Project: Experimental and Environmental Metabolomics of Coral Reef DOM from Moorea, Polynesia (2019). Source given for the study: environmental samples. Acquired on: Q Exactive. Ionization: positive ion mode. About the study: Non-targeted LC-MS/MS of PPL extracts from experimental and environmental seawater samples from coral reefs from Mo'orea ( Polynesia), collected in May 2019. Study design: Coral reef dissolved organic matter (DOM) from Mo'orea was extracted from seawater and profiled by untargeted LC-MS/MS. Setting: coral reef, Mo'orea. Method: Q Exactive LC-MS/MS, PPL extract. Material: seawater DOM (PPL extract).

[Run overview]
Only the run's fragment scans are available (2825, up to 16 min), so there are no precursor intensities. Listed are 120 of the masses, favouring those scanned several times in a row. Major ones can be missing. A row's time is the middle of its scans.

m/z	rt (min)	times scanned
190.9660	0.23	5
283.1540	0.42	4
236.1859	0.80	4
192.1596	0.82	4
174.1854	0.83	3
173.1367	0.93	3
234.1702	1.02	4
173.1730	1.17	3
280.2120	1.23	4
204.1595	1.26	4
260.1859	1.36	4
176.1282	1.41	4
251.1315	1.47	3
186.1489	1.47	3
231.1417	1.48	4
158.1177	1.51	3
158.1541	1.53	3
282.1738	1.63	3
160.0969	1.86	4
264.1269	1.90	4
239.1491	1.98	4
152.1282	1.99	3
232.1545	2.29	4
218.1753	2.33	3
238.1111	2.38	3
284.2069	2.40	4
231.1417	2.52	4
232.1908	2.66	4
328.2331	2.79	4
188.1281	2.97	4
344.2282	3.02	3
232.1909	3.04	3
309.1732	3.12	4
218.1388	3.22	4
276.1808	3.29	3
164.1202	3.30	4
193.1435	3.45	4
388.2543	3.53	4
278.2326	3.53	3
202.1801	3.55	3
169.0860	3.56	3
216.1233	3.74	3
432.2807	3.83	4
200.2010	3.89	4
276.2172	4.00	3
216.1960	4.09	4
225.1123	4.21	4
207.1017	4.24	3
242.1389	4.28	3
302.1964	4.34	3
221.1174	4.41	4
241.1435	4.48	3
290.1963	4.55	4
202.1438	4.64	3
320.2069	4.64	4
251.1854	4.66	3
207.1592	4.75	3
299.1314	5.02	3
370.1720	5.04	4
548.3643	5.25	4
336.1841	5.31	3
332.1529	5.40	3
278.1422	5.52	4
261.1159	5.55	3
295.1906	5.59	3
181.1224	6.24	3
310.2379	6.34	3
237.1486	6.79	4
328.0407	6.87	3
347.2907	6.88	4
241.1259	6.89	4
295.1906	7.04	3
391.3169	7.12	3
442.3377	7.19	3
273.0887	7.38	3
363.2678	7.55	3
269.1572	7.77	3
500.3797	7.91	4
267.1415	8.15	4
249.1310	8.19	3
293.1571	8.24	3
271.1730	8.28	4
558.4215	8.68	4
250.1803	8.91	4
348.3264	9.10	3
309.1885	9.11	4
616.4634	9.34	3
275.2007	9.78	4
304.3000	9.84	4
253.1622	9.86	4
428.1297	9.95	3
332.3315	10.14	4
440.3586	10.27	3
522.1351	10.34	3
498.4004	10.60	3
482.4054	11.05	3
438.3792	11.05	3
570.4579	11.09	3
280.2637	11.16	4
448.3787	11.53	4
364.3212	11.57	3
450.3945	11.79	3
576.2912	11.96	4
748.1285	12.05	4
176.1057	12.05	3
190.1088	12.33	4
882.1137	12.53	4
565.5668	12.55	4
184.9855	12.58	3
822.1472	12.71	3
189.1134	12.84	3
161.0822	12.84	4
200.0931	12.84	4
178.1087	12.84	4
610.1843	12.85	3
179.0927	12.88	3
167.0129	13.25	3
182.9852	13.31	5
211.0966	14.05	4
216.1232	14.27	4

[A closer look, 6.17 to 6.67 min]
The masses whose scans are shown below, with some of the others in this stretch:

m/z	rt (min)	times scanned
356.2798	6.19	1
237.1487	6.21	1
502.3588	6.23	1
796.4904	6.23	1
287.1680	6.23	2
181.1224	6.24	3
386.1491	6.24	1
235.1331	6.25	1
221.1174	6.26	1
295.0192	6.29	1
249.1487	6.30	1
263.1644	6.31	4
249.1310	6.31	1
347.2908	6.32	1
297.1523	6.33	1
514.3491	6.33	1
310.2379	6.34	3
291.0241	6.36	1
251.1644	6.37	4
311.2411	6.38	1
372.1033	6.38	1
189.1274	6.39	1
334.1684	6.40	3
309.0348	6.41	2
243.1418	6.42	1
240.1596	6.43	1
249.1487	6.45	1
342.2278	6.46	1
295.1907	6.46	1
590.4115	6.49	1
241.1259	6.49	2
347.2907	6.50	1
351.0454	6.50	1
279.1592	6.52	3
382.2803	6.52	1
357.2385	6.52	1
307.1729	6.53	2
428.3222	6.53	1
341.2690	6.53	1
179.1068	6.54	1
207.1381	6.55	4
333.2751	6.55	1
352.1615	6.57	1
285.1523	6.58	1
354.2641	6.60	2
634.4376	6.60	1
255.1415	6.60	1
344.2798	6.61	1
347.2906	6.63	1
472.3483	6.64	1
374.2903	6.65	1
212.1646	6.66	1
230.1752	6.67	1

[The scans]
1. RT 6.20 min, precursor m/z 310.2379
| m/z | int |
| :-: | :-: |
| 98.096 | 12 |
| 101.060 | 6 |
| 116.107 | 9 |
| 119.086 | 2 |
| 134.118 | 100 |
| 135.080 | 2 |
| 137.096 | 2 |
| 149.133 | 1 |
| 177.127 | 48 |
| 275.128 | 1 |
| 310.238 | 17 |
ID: Ion C18H32NO3+, likely [M+H]+ of C18H31NO3; structure open. (p = 0.95).
Peak assignments: 310.238: C18H32NO3+ precursor; 177.127: C12H17O+; 134.118: C6H16NO2+; 116.107: C6H14NO+; 101.060: C5H9O2+; 98.096: C6H12N+

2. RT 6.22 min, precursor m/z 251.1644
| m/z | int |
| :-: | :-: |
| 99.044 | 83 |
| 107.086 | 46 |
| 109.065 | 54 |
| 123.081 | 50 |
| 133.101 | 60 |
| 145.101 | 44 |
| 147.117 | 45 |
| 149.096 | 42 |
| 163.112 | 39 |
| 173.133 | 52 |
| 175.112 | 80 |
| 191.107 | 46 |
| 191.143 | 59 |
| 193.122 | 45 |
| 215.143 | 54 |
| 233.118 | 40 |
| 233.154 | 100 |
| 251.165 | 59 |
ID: Composition C15H23O3+; not identified further. (p = 1.00).
Peak assignments: 251.165: C15H23O3+ precursor; 233.154: C15H21O2+; 215.143: C15H19O+; 193.122: C12H17O2+; 191.143: C13H19O+; 191.107: C12H15O2+; 175.112: C12H15O+; 173.133: C13H17+; 163.112: C11H15O+; 149.096: C10H13O+; 147.117: C11H15+; 145.101: C11H13+; 133.101: C10H13+; 109.065: C7H9O+; 107.086: C8H11+; 99.044: C5H7O2+

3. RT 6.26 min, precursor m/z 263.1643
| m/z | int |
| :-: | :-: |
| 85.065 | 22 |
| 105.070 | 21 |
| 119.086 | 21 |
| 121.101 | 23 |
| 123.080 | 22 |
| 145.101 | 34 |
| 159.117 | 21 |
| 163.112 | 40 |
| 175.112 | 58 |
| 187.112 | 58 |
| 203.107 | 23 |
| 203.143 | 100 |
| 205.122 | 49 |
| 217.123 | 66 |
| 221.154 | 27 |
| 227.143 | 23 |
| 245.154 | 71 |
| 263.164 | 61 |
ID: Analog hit: Dihydroartemisinin | CC1CCC2C(C)C(O)OC3OC4(C)CCC1C32OO4 | [M+H-2H2O]+ | delta +14.0157 | +CH2. 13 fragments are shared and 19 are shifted. Ion formula C16H23O3+. The link is tentative.
Peak assignments: 263.164: C16H23O3+ precursor; 245.154: C16H21O2+; 227.143: C16H19O+; 221.154: C14H21O2+; 205.122: C13H17O2+; 203.143: C14H19O+; 187.112: C13H15O+; 175.112: C12H15O+; 163.112: C11H15O+; 159.117: C12H15+; 145.101: C11H13+; 119.086: C9H11+; 105.070: C8H9+; 85.065: C5H9O+

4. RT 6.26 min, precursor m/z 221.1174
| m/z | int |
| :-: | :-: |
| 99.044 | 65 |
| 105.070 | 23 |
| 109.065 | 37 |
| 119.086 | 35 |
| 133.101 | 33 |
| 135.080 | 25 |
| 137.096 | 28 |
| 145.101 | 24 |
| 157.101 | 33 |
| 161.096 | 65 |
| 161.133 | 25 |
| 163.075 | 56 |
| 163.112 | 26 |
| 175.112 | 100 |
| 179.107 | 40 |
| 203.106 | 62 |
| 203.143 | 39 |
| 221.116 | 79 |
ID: Composition C13H17O3+; not identified further. (p = 1.00).
Peak assignments: 221.116: C13H17O3+ precursor; 203.106: C13H15O2+; 179.107: C11H15O2+; 175.112: C12H15O+; 163.112: C11H15O+; 163.075: C10H11O2+; 161.096: C11H13O+; 157.101: C12H13+; 145.101: C11H13+; 137.096: C9H13O+; 135.080: C9H11O+; 133.101: C10H13+; 119.086: C9H11+; 109.065: C7H9O+; 105.070: C8H9+; 99.044: C5H7O2+

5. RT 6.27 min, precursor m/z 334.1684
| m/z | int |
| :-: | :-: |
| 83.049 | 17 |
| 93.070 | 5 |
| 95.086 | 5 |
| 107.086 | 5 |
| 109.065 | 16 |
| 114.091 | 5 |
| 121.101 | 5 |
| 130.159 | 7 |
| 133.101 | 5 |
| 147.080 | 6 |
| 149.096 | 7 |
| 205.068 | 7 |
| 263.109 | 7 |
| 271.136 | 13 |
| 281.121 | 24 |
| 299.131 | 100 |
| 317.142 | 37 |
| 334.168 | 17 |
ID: Ion C15H28NO5S+, likely [M+NH4]+ of C15H24O5S; structure open. (p = 0.96).
Peak assignments: 334.168: C15H28NO5S+ precursor; 317.142: C15H25O5S+; 299.131: C15H23O4S+; 281.121: C15H21O3S+; 271.136: C14H23O3S+; 205.068: C12H13OS+; 149.096: C10H13O+; 147.080: C10H11O+; 133.101: C10H13+; 109.065: C7H9O+; 107.086: C8H11+; 95.086: C7H11+; 93.070: C7H9+; 83.049: C5H7O+

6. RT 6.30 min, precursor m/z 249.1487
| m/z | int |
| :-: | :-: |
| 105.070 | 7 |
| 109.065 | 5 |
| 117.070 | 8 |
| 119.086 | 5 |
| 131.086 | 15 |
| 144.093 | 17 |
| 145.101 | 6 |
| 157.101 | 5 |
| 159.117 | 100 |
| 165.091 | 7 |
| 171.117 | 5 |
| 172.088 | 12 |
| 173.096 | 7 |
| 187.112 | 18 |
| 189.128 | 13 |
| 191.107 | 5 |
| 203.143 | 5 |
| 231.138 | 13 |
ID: Ion C15H21O3+, likely [M+H]+ of C15H20O3; structure open. (p = 0.74).
Peak assignments: 231.138: C15H19O2+; 203.143: C14H19O+; 191.107: C12H15O2+; 189.128: C13H17O+; 187.112: C13H15O+; 173.096: C12H13O+; 172.088: C12H12O+•; 171.117: C13H15+; 165.091: C10H13O2+; 159.117: C12H15+; 157.101: C12H13+; 145.101: C11H13+; 144.093: C11H12+•; 131.086: C10H11+; 119.086: C9H11+; 117.070: C9H9+; 109.065: C7H9O+; 105.070: C8H9+

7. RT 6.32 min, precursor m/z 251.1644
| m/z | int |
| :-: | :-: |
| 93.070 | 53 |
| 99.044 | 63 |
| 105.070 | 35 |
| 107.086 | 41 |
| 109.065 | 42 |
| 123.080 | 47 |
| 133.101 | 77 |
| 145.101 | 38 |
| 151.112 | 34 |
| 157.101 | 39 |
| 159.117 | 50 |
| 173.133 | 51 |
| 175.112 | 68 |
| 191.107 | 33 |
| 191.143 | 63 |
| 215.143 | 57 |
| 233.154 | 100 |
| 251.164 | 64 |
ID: Composition C15H23O3+; not identified further. (p = 1.00).
Peak assignments: 251.164: C15H23O3+ precursor; 233.154: C15H21O2+; 215.143: C15H19O+; 191.143: C13H19O+; 191.107: C12H15O2+; 175.112: C12H15O+; 173.133: C13H17+; 159.117: C12H15+; 157.101: C12H13+; 151.112: C10H15O+; 145.101: C11H13+; 133.101: C10H13+; 109.065: C7H9O+; 107.086: C8H11+; 105.070: C8H9+; 99.044: C5H7O2+; 93.070: C7H9+

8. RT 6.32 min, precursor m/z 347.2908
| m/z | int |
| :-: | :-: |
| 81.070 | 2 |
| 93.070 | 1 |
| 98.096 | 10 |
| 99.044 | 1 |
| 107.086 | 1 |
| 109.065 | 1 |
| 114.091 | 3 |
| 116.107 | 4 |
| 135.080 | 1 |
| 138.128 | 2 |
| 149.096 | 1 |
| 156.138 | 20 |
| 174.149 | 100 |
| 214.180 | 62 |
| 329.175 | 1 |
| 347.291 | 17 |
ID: Composition C18H39N2O4+; not identified further. (p = 0.92).
Peak assignments: 347.291: C18H39N2O4+ precursor; 214.180: C12H24NO2+; 174.149: C9H20NO2+; 156.138: C9H18NO+; 116.107: C6H14NO+; 98.096: C6H12N+

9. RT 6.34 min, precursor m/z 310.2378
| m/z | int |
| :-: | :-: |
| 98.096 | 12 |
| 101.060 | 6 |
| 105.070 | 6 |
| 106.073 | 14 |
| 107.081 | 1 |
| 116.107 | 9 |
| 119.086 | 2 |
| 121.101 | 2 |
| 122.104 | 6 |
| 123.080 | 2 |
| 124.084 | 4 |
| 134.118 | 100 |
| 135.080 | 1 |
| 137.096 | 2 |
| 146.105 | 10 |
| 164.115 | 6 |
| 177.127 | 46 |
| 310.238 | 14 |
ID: Ion C18H32NO3+, likely [M+H]+ of C18H31NO3; structure open. (p = 0.93).
Peak assignments: 310.238: C18H32NO3+ precursor; 177.127: C12H17O+; 134.118: C6H16NO2+; 116.107: C6H14NO+; 105.070: C8H9+; 101.060: C5H9O2+; 98.096: C6H12N+

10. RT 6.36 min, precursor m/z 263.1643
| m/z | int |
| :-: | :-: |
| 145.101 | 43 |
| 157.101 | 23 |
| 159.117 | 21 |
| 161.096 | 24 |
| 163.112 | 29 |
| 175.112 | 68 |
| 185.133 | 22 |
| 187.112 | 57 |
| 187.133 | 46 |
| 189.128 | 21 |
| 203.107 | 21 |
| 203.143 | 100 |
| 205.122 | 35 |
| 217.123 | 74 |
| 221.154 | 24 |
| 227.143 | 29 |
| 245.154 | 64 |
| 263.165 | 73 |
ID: Composition C16H23O3+; not identified further. (p = 1.00).
Peak assignments: 263.165: C16H23O3+ precursor; 245.154: C16H21O2+; 227.143: C16H19O+; 221.154: C14H21O2+; 217.123: C14H17O2+; 205.122: C13H17O2+; 203.143: C14H19O+; 203.107: C13H15O2+; 189.128: C13H17O+; 187.133: C10H19O3+; 187.112: C13H15O+; 185.133: C14H17+; 175.112: C12H15O+; 163.112: C11H15O+; 161.096: C11H13O+; 159.117: C12H15+; 157.101: C12H13+; 145.101: C11H13+

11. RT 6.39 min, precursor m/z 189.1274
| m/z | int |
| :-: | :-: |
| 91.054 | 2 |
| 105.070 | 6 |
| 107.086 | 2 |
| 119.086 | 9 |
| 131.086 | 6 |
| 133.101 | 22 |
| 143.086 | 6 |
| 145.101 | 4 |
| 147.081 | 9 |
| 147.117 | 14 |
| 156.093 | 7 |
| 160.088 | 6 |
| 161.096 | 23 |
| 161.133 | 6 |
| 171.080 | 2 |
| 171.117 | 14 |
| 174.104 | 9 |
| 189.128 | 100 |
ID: Composition C13H17O+; not identified further. (p = 1.00).
Peak assignments: 189.128: C13H17O+ precursor; 174.104: C12H14O+•; 171.117: C13H15+; 161.133: C12H17+; 161.096: C11H13O+; 160.088: C11H12O+•; 156.093: C12H12+•; 147.117: C11H15+; 147.081: C10H11O+; 145.101: C11H13+; 143.086: C11H11+; 133.101: C10H13+; 131.086: C10H11+; 119.086: C9H11+; 107.086: C8H11+; 105.070: C8H9+; 91.054: C7H7+

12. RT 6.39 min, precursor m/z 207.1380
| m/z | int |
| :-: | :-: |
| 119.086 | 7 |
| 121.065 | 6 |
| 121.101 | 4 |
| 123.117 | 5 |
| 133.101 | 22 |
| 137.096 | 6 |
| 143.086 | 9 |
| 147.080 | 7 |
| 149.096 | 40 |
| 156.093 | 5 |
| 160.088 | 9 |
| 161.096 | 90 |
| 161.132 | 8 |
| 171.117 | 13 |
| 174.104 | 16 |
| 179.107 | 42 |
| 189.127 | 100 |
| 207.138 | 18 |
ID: Composition C13H19O2+; not identified further. (p = 1.00).
Peak assignments: 207.138: C13H19O2+ precursor; 189.127: C13H17O+; 179.107: C11H15O2+; 174.104: C12H14O+•; 171.117: C13H15+; 161.132: C12H17+; 161.096: C11H13O+; 149.096: C10H13O+; 147.080: C10H11O+; 143.086: C11H11+; 137.096: C9H13O+; 133.101: C10H13+; 123.117: C9H15+; 121.065: C8H9O+; 119.086: C9H11+

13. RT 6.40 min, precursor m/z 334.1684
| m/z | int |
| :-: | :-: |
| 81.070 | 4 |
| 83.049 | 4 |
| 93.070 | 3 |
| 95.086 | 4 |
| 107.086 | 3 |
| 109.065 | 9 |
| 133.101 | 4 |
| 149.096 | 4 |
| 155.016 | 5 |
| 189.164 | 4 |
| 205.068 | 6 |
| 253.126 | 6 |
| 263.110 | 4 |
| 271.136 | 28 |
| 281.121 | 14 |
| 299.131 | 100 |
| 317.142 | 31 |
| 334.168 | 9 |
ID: Ion C15H28NO5S+, likely [M+NH4]+ of C15H24O5S; structure open. (p = 0.97).
Peak assignments: 334.168: C15H28NO5S+ precursor; 317.142: C15H25O5S+; 299.131: C15H23O4S+; 281.121: C15H21O3S+; 271.136: C14H23O3S+; 253.126: C14H21O2S+; 205.068: C12H13OS+; 155.016: C7H7O2S+; 149.096: C10H13O+; 109.065: C7H9O+; 83.049: C5H7O+

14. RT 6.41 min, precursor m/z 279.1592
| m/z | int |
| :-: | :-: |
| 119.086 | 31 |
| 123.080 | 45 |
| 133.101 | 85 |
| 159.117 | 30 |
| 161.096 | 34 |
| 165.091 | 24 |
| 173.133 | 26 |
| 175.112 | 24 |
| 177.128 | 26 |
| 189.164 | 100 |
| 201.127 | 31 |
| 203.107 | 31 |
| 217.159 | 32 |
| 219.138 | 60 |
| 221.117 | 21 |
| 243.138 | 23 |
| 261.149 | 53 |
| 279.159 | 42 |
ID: Ion C16H23O4+, likely [M+H]+ of C16H22O4; structure open. (p = 0.71).
Peak assignments: 279.159: C16H23O4+ precursor; 261.149: C16H21O3+; 243.138: C16H19O2+; 221.117: C13H17O3+; 219.138: C14H19O2+; 217.159: C15H21O+; 203.107: C13H15O2+; 201.127: C14H17O+; 189.164: C14H21+; 177.128: C12H17O+; 175.112: C12H15O+; 173.133: C13H17+; 165.091: C10H13O2+; 161.096: C11H13O+; 159.117: C12H15+; 133.101: C10H13+; 119.086: C9H11+
Chance of each structure for C16H22O4 [M+H]+: CC1CCC2C(C)C(=O)OC34OC5(C)CCC1C23C4O5, p=4%; CC1=C(C=O)OC2OC3(C)CCC4C(C)CCC1C24O3, p=4%; CC(C=O)=CC(C)C1OC2(C)OC(C=CC23CO3)C1C, p=4%; something else, p=88%

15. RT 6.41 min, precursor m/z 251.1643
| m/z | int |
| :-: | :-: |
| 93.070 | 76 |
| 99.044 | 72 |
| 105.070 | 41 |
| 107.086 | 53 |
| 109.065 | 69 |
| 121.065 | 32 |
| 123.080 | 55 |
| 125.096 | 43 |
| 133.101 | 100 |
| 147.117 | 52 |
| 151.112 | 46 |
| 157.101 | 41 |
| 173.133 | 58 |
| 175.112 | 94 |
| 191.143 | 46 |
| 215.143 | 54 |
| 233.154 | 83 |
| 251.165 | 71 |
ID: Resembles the [M+H-2H2O]+ spectrum of Dihydroartemisinin (CC1CCC2C(C)C(O)OC3OC4(C)CCC1C32OO4, m/z 249.1485); the precursor differs by +H2. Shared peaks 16, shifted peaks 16. Ion formula C15H23O3+. The formula is firmer than the structure.
Peak assignments: 251.165: C15H23O3+ precursor; 233.154: C15H21O2+; 215.143: C15H19O+; 191.143: C13H19O+; 175.112: C12H15O+; 173.133: C13H17+; 157.101: C12H13+; 151.112: C10H15O+; 147.117: C11H15+; 133.101: C10H13+; 125.096: C8H13O+; 121.065: C8H9O+; 109.065: C7H9O+; 107.086: C8H11+; 105.070: C8H9+; 93.070: C7H9+

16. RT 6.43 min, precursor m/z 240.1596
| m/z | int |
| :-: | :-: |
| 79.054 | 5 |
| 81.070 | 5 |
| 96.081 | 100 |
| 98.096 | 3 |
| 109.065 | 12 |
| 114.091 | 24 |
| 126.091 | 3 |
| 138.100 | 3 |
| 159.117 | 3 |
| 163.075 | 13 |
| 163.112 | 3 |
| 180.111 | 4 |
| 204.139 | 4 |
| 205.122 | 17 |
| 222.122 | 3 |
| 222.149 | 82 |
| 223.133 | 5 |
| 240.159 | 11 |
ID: Composition C13H22NO3+; not identified further. (p = 1.00).
Peak assignments: 240.159: C13H22NO3+ precursor; 223.133: C13H19O3+; 222.149: C13H20NO2+; 205.122: C13H17O2+; 204.139: C13H18NO+; 163.075: C10H11O2+; 114.091: C6H12NO+; 109.065: C7H9O+; 96.081: C6H10N+; 81.070: C6H9+; 79.054: C6H7+

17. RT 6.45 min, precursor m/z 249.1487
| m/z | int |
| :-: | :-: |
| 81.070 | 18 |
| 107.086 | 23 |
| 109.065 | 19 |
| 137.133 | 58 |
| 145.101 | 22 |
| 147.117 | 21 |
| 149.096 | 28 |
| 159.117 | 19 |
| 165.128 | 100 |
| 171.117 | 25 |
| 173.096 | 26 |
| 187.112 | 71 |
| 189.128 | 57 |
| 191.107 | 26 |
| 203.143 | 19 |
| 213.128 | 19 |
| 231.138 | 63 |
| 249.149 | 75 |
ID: Ion C15H21O3+, likely [M+H]+ of C15H20O3; structure open. (p = 0.78).
Peak assignments: 249.149: C15H21O3+ precursor; 231.138: C15H19O2+; 213.128: C15H17O+; 203.143: C14H19O+; 191.107: C12H15O2+; 189.128: C13H17O+; 187.112: C13H15O+; 173.096: C12H13O+; 171.117: C13H15+; 165.128: C11H17O+; 159.117: C12H15+; 149.096: C10H13O+; 147.117: C11H15+; 145.101: C11H13+; 137.133: C10H17+; 109.065: C7H9O+; 107.086: C8H11+; 81.070: C6H9+

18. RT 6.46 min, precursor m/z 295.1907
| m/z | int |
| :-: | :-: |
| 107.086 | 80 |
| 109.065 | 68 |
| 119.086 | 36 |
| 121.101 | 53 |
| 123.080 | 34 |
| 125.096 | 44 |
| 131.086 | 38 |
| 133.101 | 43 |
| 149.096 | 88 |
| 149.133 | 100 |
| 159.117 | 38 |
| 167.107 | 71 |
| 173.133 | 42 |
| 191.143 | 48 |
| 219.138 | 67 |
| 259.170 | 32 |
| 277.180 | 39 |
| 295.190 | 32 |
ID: Ion C17H27O4+, likely [M+H]+ of C17H26O4; structure open. (p = 0.76).
Peak assignments: 295.190: C17H27O4+ precursor; 277.180: C17H25O3+; 259.170: C17H23O2+; 219.138: C14H19O2+; 191.143: C13H19O+; 173.133: C13H17+; 167.107: C10H15O2+; 159.117: C12H15+; 149.133: C11H17+; 149.096: C10H13O+; 133.101: C10H13+; 131.086: C10H11+; 125.096: C8H13O+; 119.086: C9H11+; 109.065: C7H9O+; 107.086: C8H11+

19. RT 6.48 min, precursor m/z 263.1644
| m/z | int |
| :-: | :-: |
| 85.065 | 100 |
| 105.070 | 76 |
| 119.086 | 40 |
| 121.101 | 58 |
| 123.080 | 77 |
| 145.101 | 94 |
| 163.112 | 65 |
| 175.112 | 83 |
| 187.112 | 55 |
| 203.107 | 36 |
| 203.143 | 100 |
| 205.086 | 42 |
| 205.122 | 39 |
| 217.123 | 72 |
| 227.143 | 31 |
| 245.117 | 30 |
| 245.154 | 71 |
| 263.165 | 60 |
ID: Composition C16H23O3+; not identified further. (p = 1.00).
Peak assignments: 263.165: C16H23O3+ precursor; 245.154: C16H21O2+; 227.143: C16H19O+; 217.123: C14H17O2+; 205.122: C13H17O2+; 205.086: C12H13O3+; 203.143: C14H19O+; 203.107: C13H15O2+; 187.112: C13H15O+; 175.112: C12H15O+; 163.112: C11H15O+; 145.101: C11H13+; 119.086: C9H11+; 105.070: C8H9+; 85.065: C5H9O+

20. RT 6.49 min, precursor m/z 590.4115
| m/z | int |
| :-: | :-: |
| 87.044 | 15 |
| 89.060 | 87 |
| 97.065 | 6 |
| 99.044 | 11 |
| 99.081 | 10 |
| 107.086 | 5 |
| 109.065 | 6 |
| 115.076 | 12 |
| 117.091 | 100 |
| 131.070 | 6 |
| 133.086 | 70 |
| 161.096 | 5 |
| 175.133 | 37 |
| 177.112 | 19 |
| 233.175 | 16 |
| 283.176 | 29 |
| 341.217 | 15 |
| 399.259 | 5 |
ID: Best ion formula, uncertain: C27H60NO12+. (p = 0.51).
Peak assignments: 399.259: C18H39O9+; 341.217: C15H33O8+; 283.176: C12H27O7+; 233.175: C12H25O4+; 177.112: C8H17O4+; 175.133: C9H19O3+; 161.096: C11H13O+; 133.086: C6H13O3+; 131.070: C6H11O3+; 117.091: C6H13O2+; 115.076: C6H11O2+; 109.065: C7H9O+; 107.086: C8H11+; 99.081: C6H11O+; 99.044: C5H7O2+; 97.065: C6H9O+; 89.060: C4H9O2+; 87.044: C4H7O2+

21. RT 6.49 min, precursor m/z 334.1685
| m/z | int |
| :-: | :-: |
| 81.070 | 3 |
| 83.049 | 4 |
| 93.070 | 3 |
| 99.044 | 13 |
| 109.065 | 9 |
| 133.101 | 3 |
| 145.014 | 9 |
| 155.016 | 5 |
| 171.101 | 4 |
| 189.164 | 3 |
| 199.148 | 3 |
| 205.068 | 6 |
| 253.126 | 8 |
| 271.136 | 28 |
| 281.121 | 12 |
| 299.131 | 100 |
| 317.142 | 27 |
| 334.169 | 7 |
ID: Ion C15H28NO5S+, likely [M+NH4]+ of C15H24O5S; structure open. (p = 0.96).
Peak assignments: 334.169: C15H28NO5S+ precursor; 317.142: C15H25O5S+; 299.131: C15H23O4S+; 281.121: C15H21O3S+; 271.136: C14H23O3S+; 253.126: C14H21O2S+; 205.068: C12H13OS+; 171.101: C9H15O3+; 155.016: C7H7O2S+; 145.014: C5H5O5+; 109.065: C7H9O+; 99.044: C5H7O2+

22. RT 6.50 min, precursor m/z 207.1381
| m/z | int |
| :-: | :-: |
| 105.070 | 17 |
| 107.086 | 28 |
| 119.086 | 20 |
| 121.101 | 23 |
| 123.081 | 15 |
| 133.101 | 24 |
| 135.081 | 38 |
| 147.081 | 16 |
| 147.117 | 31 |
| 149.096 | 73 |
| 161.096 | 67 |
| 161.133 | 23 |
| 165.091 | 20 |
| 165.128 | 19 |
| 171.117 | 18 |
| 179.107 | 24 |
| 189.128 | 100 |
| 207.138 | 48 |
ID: Composition C13H19O2+; not identified further. (p = 1.00).
Peak assignments: 207.138: C13H19O2+ precursor; 189.128: C13H17O+; 179.107: C11H15O2+; 171.117: C13H15+; 165.128: C11H17O+; 165.091: C10H13O2+; 161.133: C12H17+; 161.096: C11H13O+; 149.096: C10H13O+; 147.117: C11H15+; 147.081: C10H11O+; 135.081: C9H11O+; 133.101: C10H13+; 119.086: C9H11+; 107.086: C8H11+; 105.070: C8H9+

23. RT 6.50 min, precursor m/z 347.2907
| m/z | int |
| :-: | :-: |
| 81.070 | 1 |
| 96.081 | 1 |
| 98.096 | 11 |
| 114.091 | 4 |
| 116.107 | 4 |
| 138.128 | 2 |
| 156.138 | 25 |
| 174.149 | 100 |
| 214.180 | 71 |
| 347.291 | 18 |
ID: Composition C18H39N2O4+; not identified further. (p = 0.92).
Peak assignments: 347.291: C18H39N2O4+ precursor; 214.180: C12H24NO2+; 174.149: C9H20NO2+; 156.138: C9H18NO+; 98.096: C6H12N+

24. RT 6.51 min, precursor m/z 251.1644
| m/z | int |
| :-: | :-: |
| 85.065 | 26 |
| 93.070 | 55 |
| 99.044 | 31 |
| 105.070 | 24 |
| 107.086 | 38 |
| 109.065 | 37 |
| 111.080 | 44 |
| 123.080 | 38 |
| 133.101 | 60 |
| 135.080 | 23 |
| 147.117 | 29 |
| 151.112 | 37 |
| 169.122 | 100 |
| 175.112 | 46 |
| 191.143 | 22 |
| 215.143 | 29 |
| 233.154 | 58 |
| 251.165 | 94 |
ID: Composition C15H23O3+; not identified further. (p = 1.00).
Peak assignments: 251.165: C15H23O3+ precursor; 233.154: C15H21O2+; 215.143: C15H19O+; 191.143: C13H19O+; 175.112: C12H15O+; 169.122: C10H17O2+; 151.112: C10H15O+; 147.117: C11H15+; 135.080: C9H11O+; 133.101: C10H13+; 111.080: C7H11O+; 109.065: C7H9O+; 107.086: C8H11+; 105.070: C8H9+; 99.044: C5H7O2+; 93.070: C7H9+; 85.065: C5H9O+

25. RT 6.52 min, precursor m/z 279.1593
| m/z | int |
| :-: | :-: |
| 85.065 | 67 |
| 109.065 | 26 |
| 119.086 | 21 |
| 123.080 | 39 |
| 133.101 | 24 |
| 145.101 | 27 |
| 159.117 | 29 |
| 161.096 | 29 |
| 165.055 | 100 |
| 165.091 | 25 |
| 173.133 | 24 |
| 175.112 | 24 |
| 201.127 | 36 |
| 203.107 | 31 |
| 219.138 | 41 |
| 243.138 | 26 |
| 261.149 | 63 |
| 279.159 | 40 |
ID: Composition C16H23O4+; not identified further. (p = 1.00).
Peak assignments: 279.159: C16H23O4+ precursor; 261.149: C16H21O3+; 243.138: C16H19O2+; 219.138: C14H19O2+; 203.107: C13H15O2+; 201.127: C14H17O+; 175.112: C12H15O+; 173.133: C13H17+; 165.091: C10H13O2+; 165.055: C9H9O3+; 161.096: C11H13O+; 159.117: C12H15+; 145.101: C11H13+; 133.101: C10H13+; 119.086: C9H11+; 109.065: C7H9O+; 85.065: C5H9O+

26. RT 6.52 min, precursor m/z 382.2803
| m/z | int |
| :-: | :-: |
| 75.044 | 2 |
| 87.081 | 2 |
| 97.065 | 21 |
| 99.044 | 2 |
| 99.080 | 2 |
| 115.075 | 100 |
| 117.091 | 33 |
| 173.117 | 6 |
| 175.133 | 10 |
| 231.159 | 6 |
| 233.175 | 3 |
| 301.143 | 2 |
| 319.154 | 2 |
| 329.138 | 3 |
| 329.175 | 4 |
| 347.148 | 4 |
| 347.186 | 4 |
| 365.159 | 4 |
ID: Ion C18H40NO7+, likely [M+NH4]+ of C18H36O7; structure open. (p = 0.96).
Peak assignments: 175.133: C9H19O3+; 173.117: C9H17O3+; 117.091: C6H13O2+; 115.075: C6H11O2+; 97.065: C6H9O+
Chance of each structure for C18H36O7 [M+NH4]+: CC(O)COC(C)COC(C)COC(C)COC(C)COCC1CO1 (in silico), p=7%; CC(O)COC(C)COCC(C)OCC(C)OCC1COC(C)(C)O1, p=4%; CC(=O)COCC(C)OCC(C)OCC(C)OCC(C)OCC(C)O (in silico), p=3%; something else, p=86%

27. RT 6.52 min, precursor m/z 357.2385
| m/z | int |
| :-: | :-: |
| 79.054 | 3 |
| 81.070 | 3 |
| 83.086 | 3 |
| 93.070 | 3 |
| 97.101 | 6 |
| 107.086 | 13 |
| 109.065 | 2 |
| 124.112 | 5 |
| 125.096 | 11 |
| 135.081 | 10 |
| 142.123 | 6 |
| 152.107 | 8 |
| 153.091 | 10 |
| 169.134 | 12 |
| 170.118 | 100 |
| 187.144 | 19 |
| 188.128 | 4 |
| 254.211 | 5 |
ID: Ion C18H33N2O5+, likely [M+H]+ of C18H32N2O5; structure open. (p = 0.92).
Peak assignments: 254.211: C15H28NO2+; 188.128: C9H18NO3+; 187.144: C9H19N2O2+; 170.118: C9H16NO2+; 169.134: C9H17N2O+; 153.091: C9H13O2+; 152.107: C9H14NO+; 142.123: C8H16NO+; 135.081: C9H11O+; 125.096: C8H13O+; 124.112: C8H14N+; 107.086: C8H11+; 97.101: C7H13+
Chance of each structure for C18H32N2O5 [M+H]+: NC(=O)CCCCCCCC(=O)NC(=O)CCCCCCCC(=O)O (in silico), p=19%; something else, p=81%

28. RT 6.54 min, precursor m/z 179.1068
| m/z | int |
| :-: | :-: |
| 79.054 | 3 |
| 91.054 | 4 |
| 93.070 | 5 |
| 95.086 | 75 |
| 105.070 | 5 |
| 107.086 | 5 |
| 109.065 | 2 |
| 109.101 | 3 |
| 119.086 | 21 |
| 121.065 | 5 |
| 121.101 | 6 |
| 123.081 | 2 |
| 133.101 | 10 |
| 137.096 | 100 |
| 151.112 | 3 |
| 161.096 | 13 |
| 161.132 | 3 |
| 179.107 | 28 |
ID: Composition C11H15O2+; not identified further. (p = 1.00).
Peak assignments: 179.107: C11H15O2+ precursor; 161.096: C11H13O+; 137.096: C9H13O+; 133.101: C10H13+; 121.065: C8H9O+; 119.086: C9H11+; 107.086: C8H11+; 105.070: C8H9+; 95.086: C7H11+; 93.070: C7H9+

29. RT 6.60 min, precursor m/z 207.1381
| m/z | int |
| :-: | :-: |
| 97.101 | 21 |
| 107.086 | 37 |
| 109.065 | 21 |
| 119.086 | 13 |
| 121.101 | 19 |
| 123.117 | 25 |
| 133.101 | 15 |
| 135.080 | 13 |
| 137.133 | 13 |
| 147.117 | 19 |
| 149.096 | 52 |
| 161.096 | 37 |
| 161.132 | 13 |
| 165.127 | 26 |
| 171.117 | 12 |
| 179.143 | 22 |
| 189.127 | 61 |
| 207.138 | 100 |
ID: Composition C13H19O2+; not identified further. (p = 1.00).
Peak assignments: 207.138: C13H19O2+ precursor; 189.127: C13H17O+; 179.143: C12H19O+; 171.117: C13H15+; 165.127: C11H17O+; 161.132: C12H17+; 161.096: C11H13O+; 149.096: C10H13O+; 147.117: C11H15+; 137.133: C10H17+; 135.080: C9H11O+; 133.101: C10H13+; 123.117: C9H15+; 119.086: C9H11+; 109.065: C7H9O+; 107.086: C8H11+; 97.101: C7H13+

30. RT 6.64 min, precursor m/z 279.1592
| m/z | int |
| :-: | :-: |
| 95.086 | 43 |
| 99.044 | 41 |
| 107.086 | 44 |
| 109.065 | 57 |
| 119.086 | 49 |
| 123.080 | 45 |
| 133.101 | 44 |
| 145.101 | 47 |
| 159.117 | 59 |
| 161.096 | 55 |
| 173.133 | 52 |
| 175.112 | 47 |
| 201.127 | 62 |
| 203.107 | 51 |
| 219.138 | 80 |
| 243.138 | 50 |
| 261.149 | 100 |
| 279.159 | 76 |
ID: Ion C16H23O4+, likely [M+H]+ of C16H22O4; structure open. (p = 0.86).
Peak assignments: 279.159: C16H23O4+ precursor; 261.149: C16H21O3+; 243.138: C16H19O2+; 219.138: C14H19O2+; 203.107: C13H15O2+; 201.127: C14H17O+; 175.112: C12H15O+; 173.133: C13H17+; 161.096: C11H13O+; 159.117: C12H15+; 145.101: C11H13+; 133.101: C10H13+; 119.086: C9H11+; 109.065: C7H9O+; 107.086: C8H11+; 99.044: C5H7O2+; 95.086: C7H11+

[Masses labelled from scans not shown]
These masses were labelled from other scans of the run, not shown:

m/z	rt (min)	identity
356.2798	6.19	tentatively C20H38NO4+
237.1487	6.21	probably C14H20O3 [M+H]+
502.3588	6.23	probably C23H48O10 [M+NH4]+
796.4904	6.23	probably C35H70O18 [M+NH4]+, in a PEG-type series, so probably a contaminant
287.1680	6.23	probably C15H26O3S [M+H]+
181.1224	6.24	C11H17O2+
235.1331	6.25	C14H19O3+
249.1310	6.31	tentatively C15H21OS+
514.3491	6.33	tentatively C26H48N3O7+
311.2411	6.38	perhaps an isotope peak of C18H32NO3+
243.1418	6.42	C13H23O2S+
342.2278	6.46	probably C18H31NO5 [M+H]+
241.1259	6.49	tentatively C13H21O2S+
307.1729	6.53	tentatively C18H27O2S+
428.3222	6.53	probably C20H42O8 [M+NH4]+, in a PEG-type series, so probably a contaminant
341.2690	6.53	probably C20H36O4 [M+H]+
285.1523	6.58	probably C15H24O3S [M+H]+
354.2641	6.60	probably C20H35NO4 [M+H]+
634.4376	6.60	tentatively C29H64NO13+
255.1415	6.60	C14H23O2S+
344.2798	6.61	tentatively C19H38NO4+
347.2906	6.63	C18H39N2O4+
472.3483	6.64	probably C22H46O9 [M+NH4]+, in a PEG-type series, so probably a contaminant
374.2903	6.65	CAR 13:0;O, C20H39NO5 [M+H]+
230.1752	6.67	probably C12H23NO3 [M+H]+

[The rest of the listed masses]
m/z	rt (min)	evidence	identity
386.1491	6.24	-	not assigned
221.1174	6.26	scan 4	C13H17O3+
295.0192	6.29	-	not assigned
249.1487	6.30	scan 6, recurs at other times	probably C15H20O3 [M+H]+ (perhaps background, or a peak's tail)
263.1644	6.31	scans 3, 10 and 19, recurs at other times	C16H23O3+ (perhaps background, or a peak's tail)
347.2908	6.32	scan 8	C18H39N2O4+
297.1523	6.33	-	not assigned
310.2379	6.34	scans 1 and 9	probably C18H31NO3 [M+H]+
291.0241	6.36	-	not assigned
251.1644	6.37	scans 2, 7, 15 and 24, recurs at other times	C15H23O3+ (perhaps background, or a peak's tail)
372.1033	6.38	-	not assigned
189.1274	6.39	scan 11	C13H17O+
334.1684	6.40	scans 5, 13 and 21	probably C15H24O5S [M+NH4]+
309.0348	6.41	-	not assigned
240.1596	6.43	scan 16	C13H22NO3+
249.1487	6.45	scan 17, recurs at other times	probably C15H20O3 [M+H]+ (perhaps background, or a peak's tail)
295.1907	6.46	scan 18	probably C17H26O4 [M+H]+
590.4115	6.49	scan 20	tentatively C27H60NO12+
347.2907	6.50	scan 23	C18H39N2O4+
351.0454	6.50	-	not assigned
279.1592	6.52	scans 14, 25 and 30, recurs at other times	probably C16H22O4 [M+H]+ (perhaps background, or a peak's tail)
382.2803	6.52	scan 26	probably C18H36O7 [M+NH4]+
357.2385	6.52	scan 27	probably C18H32N2O5 [M+H]+
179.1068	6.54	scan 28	C11H15O2+
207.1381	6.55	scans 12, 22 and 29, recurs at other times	C13H19O2+ (perhaps background, or a peak's tail)
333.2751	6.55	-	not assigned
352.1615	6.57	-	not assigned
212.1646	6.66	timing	probably [M+H-H2O]+ of the molecule that gives 230.1752 (C12H23NO3)

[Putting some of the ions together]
- At 6.67 min, 2 masses probably come from one molecule, C12H23NO3: 230.1752 [M+H]+ and 212.1646 [M+H-H2O]+.